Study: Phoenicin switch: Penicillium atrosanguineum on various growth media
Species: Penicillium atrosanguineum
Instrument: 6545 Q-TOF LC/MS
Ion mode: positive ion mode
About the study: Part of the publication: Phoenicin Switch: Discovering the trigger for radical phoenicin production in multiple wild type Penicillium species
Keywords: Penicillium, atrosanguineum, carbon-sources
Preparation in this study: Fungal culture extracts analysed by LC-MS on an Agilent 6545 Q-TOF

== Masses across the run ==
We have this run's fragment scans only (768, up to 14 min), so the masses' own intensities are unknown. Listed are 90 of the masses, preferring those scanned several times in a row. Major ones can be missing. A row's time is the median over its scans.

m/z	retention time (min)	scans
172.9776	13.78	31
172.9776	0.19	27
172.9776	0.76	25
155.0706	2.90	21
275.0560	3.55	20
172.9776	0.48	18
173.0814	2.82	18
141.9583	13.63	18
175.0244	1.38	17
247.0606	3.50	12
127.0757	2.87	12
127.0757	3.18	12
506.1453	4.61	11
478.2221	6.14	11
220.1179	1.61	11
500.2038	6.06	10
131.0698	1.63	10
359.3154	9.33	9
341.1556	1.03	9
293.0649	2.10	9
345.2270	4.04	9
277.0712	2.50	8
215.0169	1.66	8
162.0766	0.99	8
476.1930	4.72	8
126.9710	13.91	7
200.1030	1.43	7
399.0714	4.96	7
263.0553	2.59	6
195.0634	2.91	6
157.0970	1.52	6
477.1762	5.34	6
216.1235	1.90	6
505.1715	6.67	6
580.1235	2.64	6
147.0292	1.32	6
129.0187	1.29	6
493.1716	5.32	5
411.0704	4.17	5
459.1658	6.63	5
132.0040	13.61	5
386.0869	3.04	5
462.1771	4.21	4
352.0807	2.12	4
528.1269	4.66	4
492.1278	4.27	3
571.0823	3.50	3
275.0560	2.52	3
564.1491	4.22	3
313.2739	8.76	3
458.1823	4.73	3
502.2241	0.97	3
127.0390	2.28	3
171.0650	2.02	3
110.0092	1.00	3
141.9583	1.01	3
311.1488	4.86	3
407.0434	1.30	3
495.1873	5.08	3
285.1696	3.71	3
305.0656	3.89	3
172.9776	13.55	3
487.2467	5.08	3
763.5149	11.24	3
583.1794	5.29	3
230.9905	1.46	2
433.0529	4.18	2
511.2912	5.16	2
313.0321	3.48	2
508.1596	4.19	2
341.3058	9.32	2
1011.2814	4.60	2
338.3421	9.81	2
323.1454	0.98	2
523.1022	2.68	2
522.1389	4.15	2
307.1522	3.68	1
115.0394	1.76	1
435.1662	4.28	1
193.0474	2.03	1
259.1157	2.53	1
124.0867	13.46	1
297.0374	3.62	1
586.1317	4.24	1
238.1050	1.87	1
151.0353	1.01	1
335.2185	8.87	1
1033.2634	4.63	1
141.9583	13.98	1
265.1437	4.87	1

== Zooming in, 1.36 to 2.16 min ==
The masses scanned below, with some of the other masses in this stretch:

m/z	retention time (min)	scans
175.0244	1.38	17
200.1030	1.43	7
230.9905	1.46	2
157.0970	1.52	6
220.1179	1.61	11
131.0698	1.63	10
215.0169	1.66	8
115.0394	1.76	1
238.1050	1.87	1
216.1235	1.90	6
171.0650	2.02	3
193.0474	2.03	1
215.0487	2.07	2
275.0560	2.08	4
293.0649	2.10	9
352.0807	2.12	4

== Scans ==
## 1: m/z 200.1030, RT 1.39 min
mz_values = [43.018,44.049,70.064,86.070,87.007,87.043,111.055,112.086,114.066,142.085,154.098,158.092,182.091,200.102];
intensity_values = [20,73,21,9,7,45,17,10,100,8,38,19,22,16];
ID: Best ion formula, uncertain: C8H14N3O3+.
Fragment ions:
43.018: C2H3O+ (loss of C6H11N3O2)
44.049: C2H6N+ (loss of C6H8N2O3)
86.070: C3H8N3+ (loss of C5H6O3)
87.007: C3H3O3+ (loss of C5H11N3)
87.043: C4H7O2+ (loss of C4H7N3O)
111.055: C5H7N2O+ (loss of C3H7NO2)
112.086: C5H10N3+ (loss of C3H4O3)
114.066: C4H8N3O+ (loss of C4H6O2)
154.098: C7H12N3O+ (loss of CH2O2)
158.092: C6H12N3O2+ (loss of C2H2O)
182.091: C8H12N3O2+ (loss of H2O)
200.102: C8H14N3O3+ (precursor)

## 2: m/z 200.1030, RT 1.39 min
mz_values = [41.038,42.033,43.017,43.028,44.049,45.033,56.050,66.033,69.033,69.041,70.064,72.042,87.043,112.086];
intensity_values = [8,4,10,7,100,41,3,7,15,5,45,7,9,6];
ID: Best ion formula, uncertain: C8H14N3O3+. A better scan would help confirm this.
Fragment ions:
41.038: C3H5+ (loss of C5H9N3O3)
44.049: C2H6N+ (loss of C6H8N2O3)
45.033: C2H5O+ (loss of C6H9N3O2)
66.033: C4H4N+ (loss of C4H10N2O3)
69.033: C4H5O+ (loss of C4H9N3O2)
70.064: C4H8N+ (loss of C4H6N2O3)

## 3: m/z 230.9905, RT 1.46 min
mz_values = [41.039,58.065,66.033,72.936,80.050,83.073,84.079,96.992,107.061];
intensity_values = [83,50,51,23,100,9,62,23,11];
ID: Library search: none. Formula: undetermined.

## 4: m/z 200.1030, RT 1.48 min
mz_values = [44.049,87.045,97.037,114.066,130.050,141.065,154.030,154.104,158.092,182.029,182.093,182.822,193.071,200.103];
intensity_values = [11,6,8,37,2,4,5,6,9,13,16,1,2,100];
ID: Best ion formula, uncertain: C8H14N3O3+.
Fragment ions:
44.049: C2H6N+ (loss of C6H8N2O3)
87.045: C4H7O2+ (loss of C4H7N3O)
114.066: C4H8N3O+ (loss of C4H6O2)
130.050: C5H8NO3+ (loss of C3H6N2)
141.065: C6H9N2O2+ (loss of C2H5NO)
158.092: C6H12N3O2+ (loss of C2H2O)
182.093: C8H12N3O2+ (loss of H2O)
200.103: C8H14N3O3+ (precursor)

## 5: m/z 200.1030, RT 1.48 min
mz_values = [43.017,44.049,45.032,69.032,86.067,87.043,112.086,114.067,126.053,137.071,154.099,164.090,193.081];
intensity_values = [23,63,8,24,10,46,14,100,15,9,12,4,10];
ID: Best ion formula, uncertain: C8H14N3O3+.
Fragment ions:
44.049: C2H6N+ (loss of C6H8N2O3)
87.043: C4H7O2+ (loss of C4H7N3O)
112.086: C5H10N3+ (loss of C3H4O3)
114.067: C4H8N3O+ (loss of C4H6O2)
137.071: C7H9N2O+ (loss of CH5NO2)

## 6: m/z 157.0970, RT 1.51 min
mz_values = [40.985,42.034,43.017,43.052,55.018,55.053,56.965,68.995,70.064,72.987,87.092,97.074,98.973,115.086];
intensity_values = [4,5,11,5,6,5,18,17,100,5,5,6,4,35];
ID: C7H13N2O2+; most likely C7H12N2O2 as [M+H]+. No structure assigned.
Candidates, with the chance of each:
CC(=O)NC1CCCNC1=O as [M+H]+: 26%
N-(1-formylpyrrolidin-2-yl)acetamide, CC(=O)NC1CCCN1C=O as [M+H]+: 5%
N-Alpha-Acetyl-Ornithine, CC(=O)NC(CCCN)C(=O)O as [M+H-H2O]+: 3%
other: 66%
Fragment ions:
42.034: C2H4N+ (loss of C5H9NO2)
43.017: C2H3O+ (loss of C5H10N2O)
55.018: C3H3O+ (loss of C4H10N2O)
55.053: C4H7+ (loss of C3H6N2O2)
70.064: C4H8N+ (loss of C3H5NO2)
87.092: C4H11N2+ (loss of C3H2O2)
115.086: C5H11N2O+ (loss of C2H2O)

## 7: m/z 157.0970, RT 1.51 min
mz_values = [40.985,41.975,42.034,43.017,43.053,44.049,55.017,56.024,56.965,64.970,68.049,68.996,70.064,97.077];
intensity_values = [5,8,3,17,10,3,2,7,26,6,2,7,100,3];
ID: C7H13N2O2+; most likely C7H12N2O2 as [M+H]+. No structure assigned.
Candidates for C7H12N2O2 [M+H]+, with the chance of each:
CC(=O)NC1CCCNC1=O: 7%
1-acetylpyrrolidine-2-carboxamide, CC(=O)N1CCCC1C(N)=O: 4%
other: 89%
Fragment ions:
43.017: C2H3O+ (loss of C5H10N2O)
43.053: C3H7+ (loss of C4H6N2O2)
70.064: C4H8N+ (loss of C3H5NO2)

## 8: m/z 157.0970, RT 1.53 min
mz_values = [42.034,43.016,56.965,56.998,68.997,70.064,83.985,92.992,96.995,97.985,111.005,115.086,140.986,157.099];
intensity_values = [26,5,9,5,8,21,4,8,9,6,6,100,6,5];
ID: C7H13N2O2+; most likely C7H12N2O2 as [M+H]+. No structure assigned.
Fragment ions:
42.034: C2H4N+ (loss of C5H9NO2)
68.997: C3HO2+ (loss of C4H12N2)
70.064: C4H8N+ (loss of C3H5NO2)
115.086: C5H11N2O+ (loss of C2H2O)

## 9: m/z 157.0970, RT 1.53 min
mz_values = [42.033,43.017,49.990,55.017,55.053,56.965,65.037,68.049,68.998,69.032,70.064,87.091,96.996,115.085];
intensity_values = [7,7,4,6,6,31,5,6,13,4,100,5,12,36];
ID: C7H13N2O2+; most likely C7H12N2O2 as [M+H]+. No structure assigned. A better scan would help confirm this.
Fragment ions:
42.033: C2H4N+ (loss of C5H9NO2)
43.017: C2H3O+ (loss of C5H10N2O)
55.017: C3H3O+ (loss of C4H10N2O)
55.053: C4H7+ (loss of C3H6N2O2)
68.049: C4H6N+ (loss of C3H7NO2)
68.998: C3HO2+ (loss of C4H12N2)
70.064: C4H8N+ (loss of C3H5NO2)
87.091: C4H11N2+ (loss of C3H2O2)

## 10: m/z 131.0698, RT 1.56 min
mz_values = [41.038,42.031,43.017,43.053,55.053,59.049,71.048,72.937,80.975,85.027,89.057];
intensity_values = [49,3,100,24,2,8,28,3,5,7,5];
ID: Likely Mevalolactone, CC1(O)CCOC(=O)C1 (C6H10O3, [M+H]+). Likely class: Lactones.
Candidates for C6H10O3 [M+H]+, with the chance of each:
Mevalolactone, CC1(O)CCOC(=O)C1: 75%
3-oxobutan-2-yl acetate, CC(=O)OC(C)C(C)=O: 6%
3-Oxohexanoic acid, CCCC(=O)CC(=O)O: 5%
other: 14%
Fragment ions:
41.038: C3H5+ (loss of C3H6O3)
43.017: C2H3O+ (loss of C4H8O2)
43.053: C3H7+ (loss of C3H4O3)
59.049: C3H7O+ (loss of C3H4O2)
71.048: C4H7O+ (loss of C2H4O2)

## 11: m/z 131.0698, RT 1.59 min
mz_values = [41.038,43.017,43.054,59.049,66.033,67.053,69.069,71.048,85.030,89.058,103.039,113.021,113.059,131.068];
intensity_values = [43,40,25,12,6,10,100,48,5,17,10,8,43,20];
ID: [M+H]+, C6H10O3, CC1(O)CCOC(=O)C1, Mevalolactone [level 2]. (Organoheterocyclic compounds / Lactones).
Fragment ions:
41.038: C3H5+ (loss of C3H6O3)
43.054: C3H7+ (loss of C3H4O3)
59.049: C3H7O+ (loss of C3H4O2)
67.053: C5H7+ (loss of CH2O2 + H2O)
69.069: C5H9+ (loss of CH2O3)
71.048: C4H7O+ (loss of C2H4O2)
103.039: C4H7O3+ (loss of C2H4)
113.059: C6H9O2+ (loss of H2O)

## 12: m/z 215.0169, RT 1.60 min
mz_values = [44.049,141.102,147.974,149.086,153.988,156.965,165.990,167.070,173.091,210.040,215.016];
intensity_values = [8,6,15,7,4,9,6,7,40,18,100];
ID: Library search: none. Formula: undetermined.

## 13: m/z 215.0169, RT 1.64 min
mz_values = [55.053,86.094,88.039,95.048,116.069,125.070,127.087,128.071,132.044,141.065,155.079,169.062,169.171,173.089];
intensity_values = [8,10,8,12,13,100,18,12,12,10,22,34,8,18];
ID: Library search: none. Formula: undetermined.

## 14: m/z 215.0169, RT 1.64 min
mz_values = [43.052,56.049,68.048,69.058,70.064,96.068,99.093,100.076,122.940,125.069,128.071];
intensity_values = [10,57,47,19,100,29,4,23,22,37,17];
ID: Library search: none. Formula: undetermined.

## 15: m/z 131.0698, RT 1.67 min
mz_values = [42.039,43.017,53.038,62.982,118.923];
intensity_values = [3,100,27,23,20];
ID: C6H11O3+; most likely C6H10O3 as [M+H]+. No structure assigned.
Fragment ions:
43.017: C2H3O+ (loss of C4H8O2)
53.038: C4H5+ (loss of C2H6O3)

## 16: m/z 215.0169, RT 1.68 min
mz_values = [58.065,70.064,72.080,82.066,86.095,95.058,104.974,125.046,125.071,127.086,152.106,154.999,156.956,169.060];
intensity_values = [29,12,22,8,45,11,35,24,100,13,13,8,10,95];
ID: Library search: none. Formula: undetermined.

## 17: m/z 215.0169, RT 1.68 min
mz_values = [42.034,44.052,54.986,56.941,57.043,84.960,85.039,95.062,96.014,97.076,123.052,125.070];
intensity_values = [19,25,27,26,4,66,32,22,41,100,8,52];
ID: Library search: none. Formula: undetermined.

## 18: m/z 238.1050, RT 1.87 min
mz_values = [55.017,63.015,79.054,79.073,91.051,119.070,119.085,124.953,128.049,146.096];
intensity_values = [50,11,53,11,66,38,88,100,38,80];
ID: Best ion formula, uncertain: C12H16NO4+. A better scan would help confirm this.
Fragment ions:
55.017: C3H3O+ (loss of C9H13NO3)
79.054: C6H7+ (loss of C6H9NO4)
119.070: C5H11O3+ (loss of C7H5NO)
119.085: C9H11+ (loss of C3H5NO4)
128.049: C9H6N+
146.096: C10H12N+ (loss of C2H4O4)

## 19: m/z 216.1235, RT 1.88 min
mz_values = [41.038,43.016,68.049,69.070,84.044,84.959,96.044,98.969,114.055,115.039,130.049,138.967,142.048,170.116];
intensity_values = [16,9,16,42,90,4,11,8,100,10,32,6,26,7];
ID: Tentatively CC(C)(O)CCN1C(=O)CCC1C(=O)O (C10H17NO4, [M+H]+).
Candidates for C10H17NO4 [M+H]+, with the chance of each:
CC(C)(O)CCN1C(=O)CCC1C(=O)O: 67%
COCC(C)CN1C(=O)CCC1C(=O)O: 3%
other: 30%
Fragment ions:
41.038: C3H5+ (loss of C7H13NO4)
68.049: C4H6N+ (loss of C6H12O4)
69.070: C5H9+ (loss of C5H9NO4)
84.044: C4H6NO+ (loss of C6H12O3)
96.044: C5H6NO+ (loss of C5H12O3)
114.055: C5H8NO2+ (loss of C5H10O2)
115.039: C5H7O3+ (loss of C5H11NO)
130.049: C5H8NO3+ (loss of C5H10O)

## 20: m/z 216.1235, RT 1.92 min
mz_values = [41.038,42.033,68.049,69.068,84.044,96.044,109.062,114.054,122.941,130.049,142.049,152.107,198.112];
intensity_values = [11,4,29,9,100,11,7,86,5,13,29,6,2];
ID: Tentatively CC(C)(O)CCN1C(=O)CCC1C(=O)O (C10H17NO4, [M+H]+). Likely class: Carboxylic acids and derivatives.
Candidates for C10H17NO4 [M+H]+, with the chance of each:
CC(C)(O)CCN1C(=O)CCC1C(=O)O: 68%
COCC(C)CN1C(=O)CCC1C(=O)O: 3%
other: 29%
Fragment ions:
41.038: C3H5+ (loss of C7H13NO4)
42.033: C2H4N+ (loss of C8H14O4)
68.049: C4H6N+ (loss of C6H12O4)
84.044: C4H6NO+ (loss of C6H12O3)
96.044: C5H6NO+ (loss of C5H12O3)
114.054: C5H8NO2+ (loss of C5H10O2)
130.049: C5H8NO3+ (loss of C5H10O)
142.049: C6H8NO3+ (loss of C4H10O)
152.107: C9H14NO+ (loss of CH2O2 + H2O)

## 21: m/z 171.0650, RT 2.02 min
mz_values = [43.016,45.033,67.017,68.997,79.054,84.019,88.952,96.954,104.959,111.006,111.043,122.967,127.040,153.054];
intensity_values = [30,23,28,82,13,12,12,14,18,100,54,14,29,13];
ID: C8H11O4+; most likely C8H10O4 as [M+H]+. No structure assigned. A better scan would help confirm this.
Candidates for C8H10O4 [M+H]+, with the chance of each:
4-hydroxy-6-(2-hydroxypropyl)pyran-2-one, CC(O)Cc1cc(O)cc(=O)o1 (in silico): 15%
3-acetyl-6-methyloxane-2,4-dione, CC(=O)C1C(=O)CC(C)OC1=O: 5%
other: 80%
Fragment ions:
45.033: C2H5O+ (loss of C6H6O3)
67.017: C4H3O+ (loss of C4H8O3)
68.997: C3HO2+ (loss of C5H10O2)
79.054: C6H7+ (loss of C2H4O4)
111.043: C6H7O2+ (loss of C2H4O2)
127.040: C6H7O3+ (loss of C2H4O)
153.054: C8H9O3+ (loss of H2O)

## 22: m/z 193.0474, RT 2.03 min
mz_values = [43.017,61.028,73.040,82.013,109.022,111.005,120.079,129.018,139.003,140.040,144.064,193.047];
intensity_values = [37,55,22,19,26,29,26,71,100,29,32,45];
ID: Elutes with scan 21, and together they fit one molecule, C8H10O4, as [M+H]+ there and [M+Na]+ here. Going by this scan only: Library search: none. Formula: undetermined. By mass alone: 73.040 C2H5N2O+, 61.028 C2H5O2+, 43.017 C2H3O+.

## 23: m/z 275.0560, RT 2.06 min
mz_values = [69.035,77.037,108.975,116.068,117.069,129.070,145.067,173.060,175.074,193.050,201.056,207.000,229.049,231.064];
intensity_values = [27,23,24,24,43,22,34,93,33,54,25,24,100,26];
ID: Best ion formula, uncertain: C14H11O6+. This ion alone may not settle the call.

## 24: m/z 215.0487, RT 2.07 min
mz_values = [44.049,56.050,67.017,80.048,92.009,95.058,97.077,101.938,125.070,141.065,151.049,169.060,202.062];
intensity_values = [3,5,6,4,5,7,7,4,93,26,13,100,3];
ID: Best ion formula, uncertain: C8H11N2O3S+.
Fragment ions:
56.050: C3H6N+ (loss of C5H5NO3S)
67.017: C4H3O+ (loss of C4H8N2O2S)
125.070: C6H9N2O+ (loss of C2H2O2S)
141.065: C6H9N2O2+ (loss of C2H2OS)
151.049: C7H7N2O2+ (loss of CH4OS)
169.060: C7H9N2O3+ (loss of CH2S)

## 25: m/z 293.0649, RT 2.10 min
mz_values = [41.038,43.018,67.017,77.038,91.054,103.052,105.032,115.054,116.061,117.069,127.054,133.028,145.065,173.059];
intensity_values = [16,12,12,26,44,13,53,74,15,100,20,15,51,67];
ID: C14H13O7+; most likely C14H12O7 as [M+H]+. No structure assigned.
Fragment ions:
41.038: C3H5+
43.018: C2H3O+
67.017: C4H3O+
77.038: C6H5+
91.054: C7H7+
105.032: C7H5O+ (loss of C7H8O6)
115.054: C9H7+ (loss of C5H6O7)
116.061: C9H8+•
117.069: C9H9+ (loss of C5H4O7)
127.054: C10H7+ (loss of C4H6O7)
133.028: C8H5O2+ (loss of C6H8O5)
145.065: C10H9O+ (loss of C4H4O6)
173.059: C11H9O2+ (loss of C3H4O5)

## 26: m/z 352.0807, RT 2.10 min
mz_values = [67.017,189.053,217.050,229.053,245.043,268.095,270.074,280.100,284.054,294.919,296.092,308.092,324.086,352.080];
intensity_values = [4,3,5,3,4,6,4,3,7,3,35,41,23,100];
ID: Best ion formula, uncertain: C19H14NO6+.
Fragment ions:
67.017: C4H3O+
189.053: C11H9O3+ (loss of C8H5NO3)
217.050: C12H9O4+ (loss of C7H5NO2)
245.043: C13H9O5+ (loss of C6H5NO)
268.095: C16H14NO3+ (loss of C3O3)
270.074: C15H12NO4+ (loss of C4H2O2)
284.054: C15H10NO5+ (loss of C4H4O)
296.092: C17H14NO4+ (loss of C2O2)
308.092: C18H14NO4+ (loss of CO2)
324.086: C18H14NO5+ (loss of CO)
352.080: C19H14NO6+ (precursor)

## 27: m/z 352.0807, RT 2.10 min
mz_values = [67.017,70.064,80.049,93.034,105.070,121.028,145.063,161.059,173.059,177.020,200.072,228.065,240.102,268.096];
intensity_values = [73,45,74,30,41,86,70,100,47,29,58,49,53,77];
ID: Best ion formula, uncertain: C19H14NO6+. A better scan would help confirm this.
Fragment ions:
67.017: C4H3O+
80.049: C5H6N+
93.034: C6H5O+
121.028: C7H5O2+
161.059: C10H9O2+ (loss of C9H5NO4)
173.059: C11H9O2+ (loss of C8H5NO4)
228.065: C13H10NO3+ (loss of C6H4O3)
268.096: C16H14NO3+ (loss of C3O3)

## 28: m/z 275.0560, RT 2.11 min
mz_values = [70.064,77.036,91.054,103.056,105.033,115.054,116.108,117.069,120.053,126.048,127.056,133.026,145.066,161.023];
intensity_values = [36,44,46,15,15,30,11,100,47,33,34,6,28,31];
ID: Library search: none. Formula: undetermined. By mass alone: 117.069 C9H9+, 115.054 C9H7+, 91.054 C7H7+, 70.064 C4H8N+. Commonly read as 91.054 (benzyl or tropylium), 70.064 (proline immonium), though other structures fit.

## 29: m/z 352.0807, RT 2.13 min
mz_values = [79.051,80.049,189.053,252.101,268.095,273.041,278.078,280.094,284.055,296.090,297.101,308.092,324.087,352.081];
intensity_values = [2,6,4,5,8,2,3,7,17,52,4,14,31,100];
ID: Best ion formula, uncertain: C19H14NO6+.
Fragment ions:
80.049: C5H6N+
252.101: C16H14NO2+ (loss of C3O4)
268.095: C16H14NO3+ (loss of C3O3)
284.055: C15H10NO5+ (loss of C4H4O)
296.090: C17H14NO4+ (loss of C2O2)
308.092: C18H14NO4+ (loss of CO2)
324.087: C18H14NO5+ (loss of CO)
352.081: C19H14NO6+ (precursor)

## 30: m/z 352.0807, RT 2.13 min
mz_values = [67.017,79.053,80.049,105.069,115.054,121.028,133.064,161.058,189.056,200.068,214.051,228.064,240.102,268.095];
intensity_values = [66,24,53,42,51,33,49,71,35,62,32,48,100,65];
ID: Best ion formula, uncertain: C19H14NO6+.
Candidates for C19H13NO6 [M+H]+, with the chance of each:
COc1ccc2oc(C(=O)ON3C(=O)c4ccccc4C3=O)c(C)c2c1: 15%
CC1(C)OC(=O)c2cc(C(=O)ON3C(=O)c4ccccc4C3=O)ccc21: 10%
CC1(C)OC(=O)c2c(C(=O)ON3C(=O)c4ccccc4C3=O)cccc21: 7%
COc1ccc2oc(C)c(C(=O)ON3C(=O)c4ccccc4C3=O)c2c1: 3%
other: 65%
Fragment ions:
67.017: C4H3O+
79.053: C6H7+
80.049: C5H6N+
115.054: C9H7+
121.028: C7H5O2+
133.064: C9H9O+
228.064: C13H10NO3+ (loss of C6H4O3)
268.095: C16H14NO3+ (loss of C3O3)

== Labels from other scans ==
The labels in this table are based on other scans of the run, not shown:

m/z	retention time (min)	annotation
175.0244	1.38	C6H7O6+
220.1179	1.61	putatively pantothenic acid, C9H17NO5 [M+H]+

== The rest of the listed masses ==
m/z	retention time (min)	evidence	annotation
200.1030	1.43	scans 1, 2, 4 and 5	tentatively C8H14N3O3+
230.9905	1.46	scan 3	unassigned
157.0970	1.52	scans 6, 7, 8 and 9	probably C7H12N2O2 [M+H]+
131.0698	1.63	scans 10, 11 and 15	likely Mevalolactone, C6H10O3 [M+H]+
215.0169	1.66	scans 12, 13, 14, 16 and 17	unassigned
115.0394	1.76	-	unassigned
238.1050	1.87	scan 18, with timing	tentatively C12H16NO4+, though it may just be [M+Na]+ of the molecule that gives 216.1235 (tentatively CC(C)(O)CCN1C(=O)CCC1C(=O)O)
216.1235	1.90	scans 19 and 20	tentatively CC(C)(O)CCN1C(=O)CCC1C(=O)O, C10H17NO4 [M+H]+
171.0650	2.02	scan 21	probably C8H10O4 [M+H]+
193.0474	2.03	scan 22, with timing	probably [M+Na]+ of the molecule that gives 171.0650 (C8H10O4)
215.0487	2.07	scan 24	tentatively C8H11N2O3S+
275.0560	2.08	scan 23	tentatively C14H11O6+
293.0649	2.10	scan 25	probably C14H12O7 [M+H]+
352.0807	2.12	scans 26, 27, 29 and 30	tentatively C19H14NO6+

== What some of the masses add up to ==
- At 2.02 min, 2 masses probably come from one molecule, C8H10O4: 171.0650 [M+H]+ and 193.0474 [M+Na]+.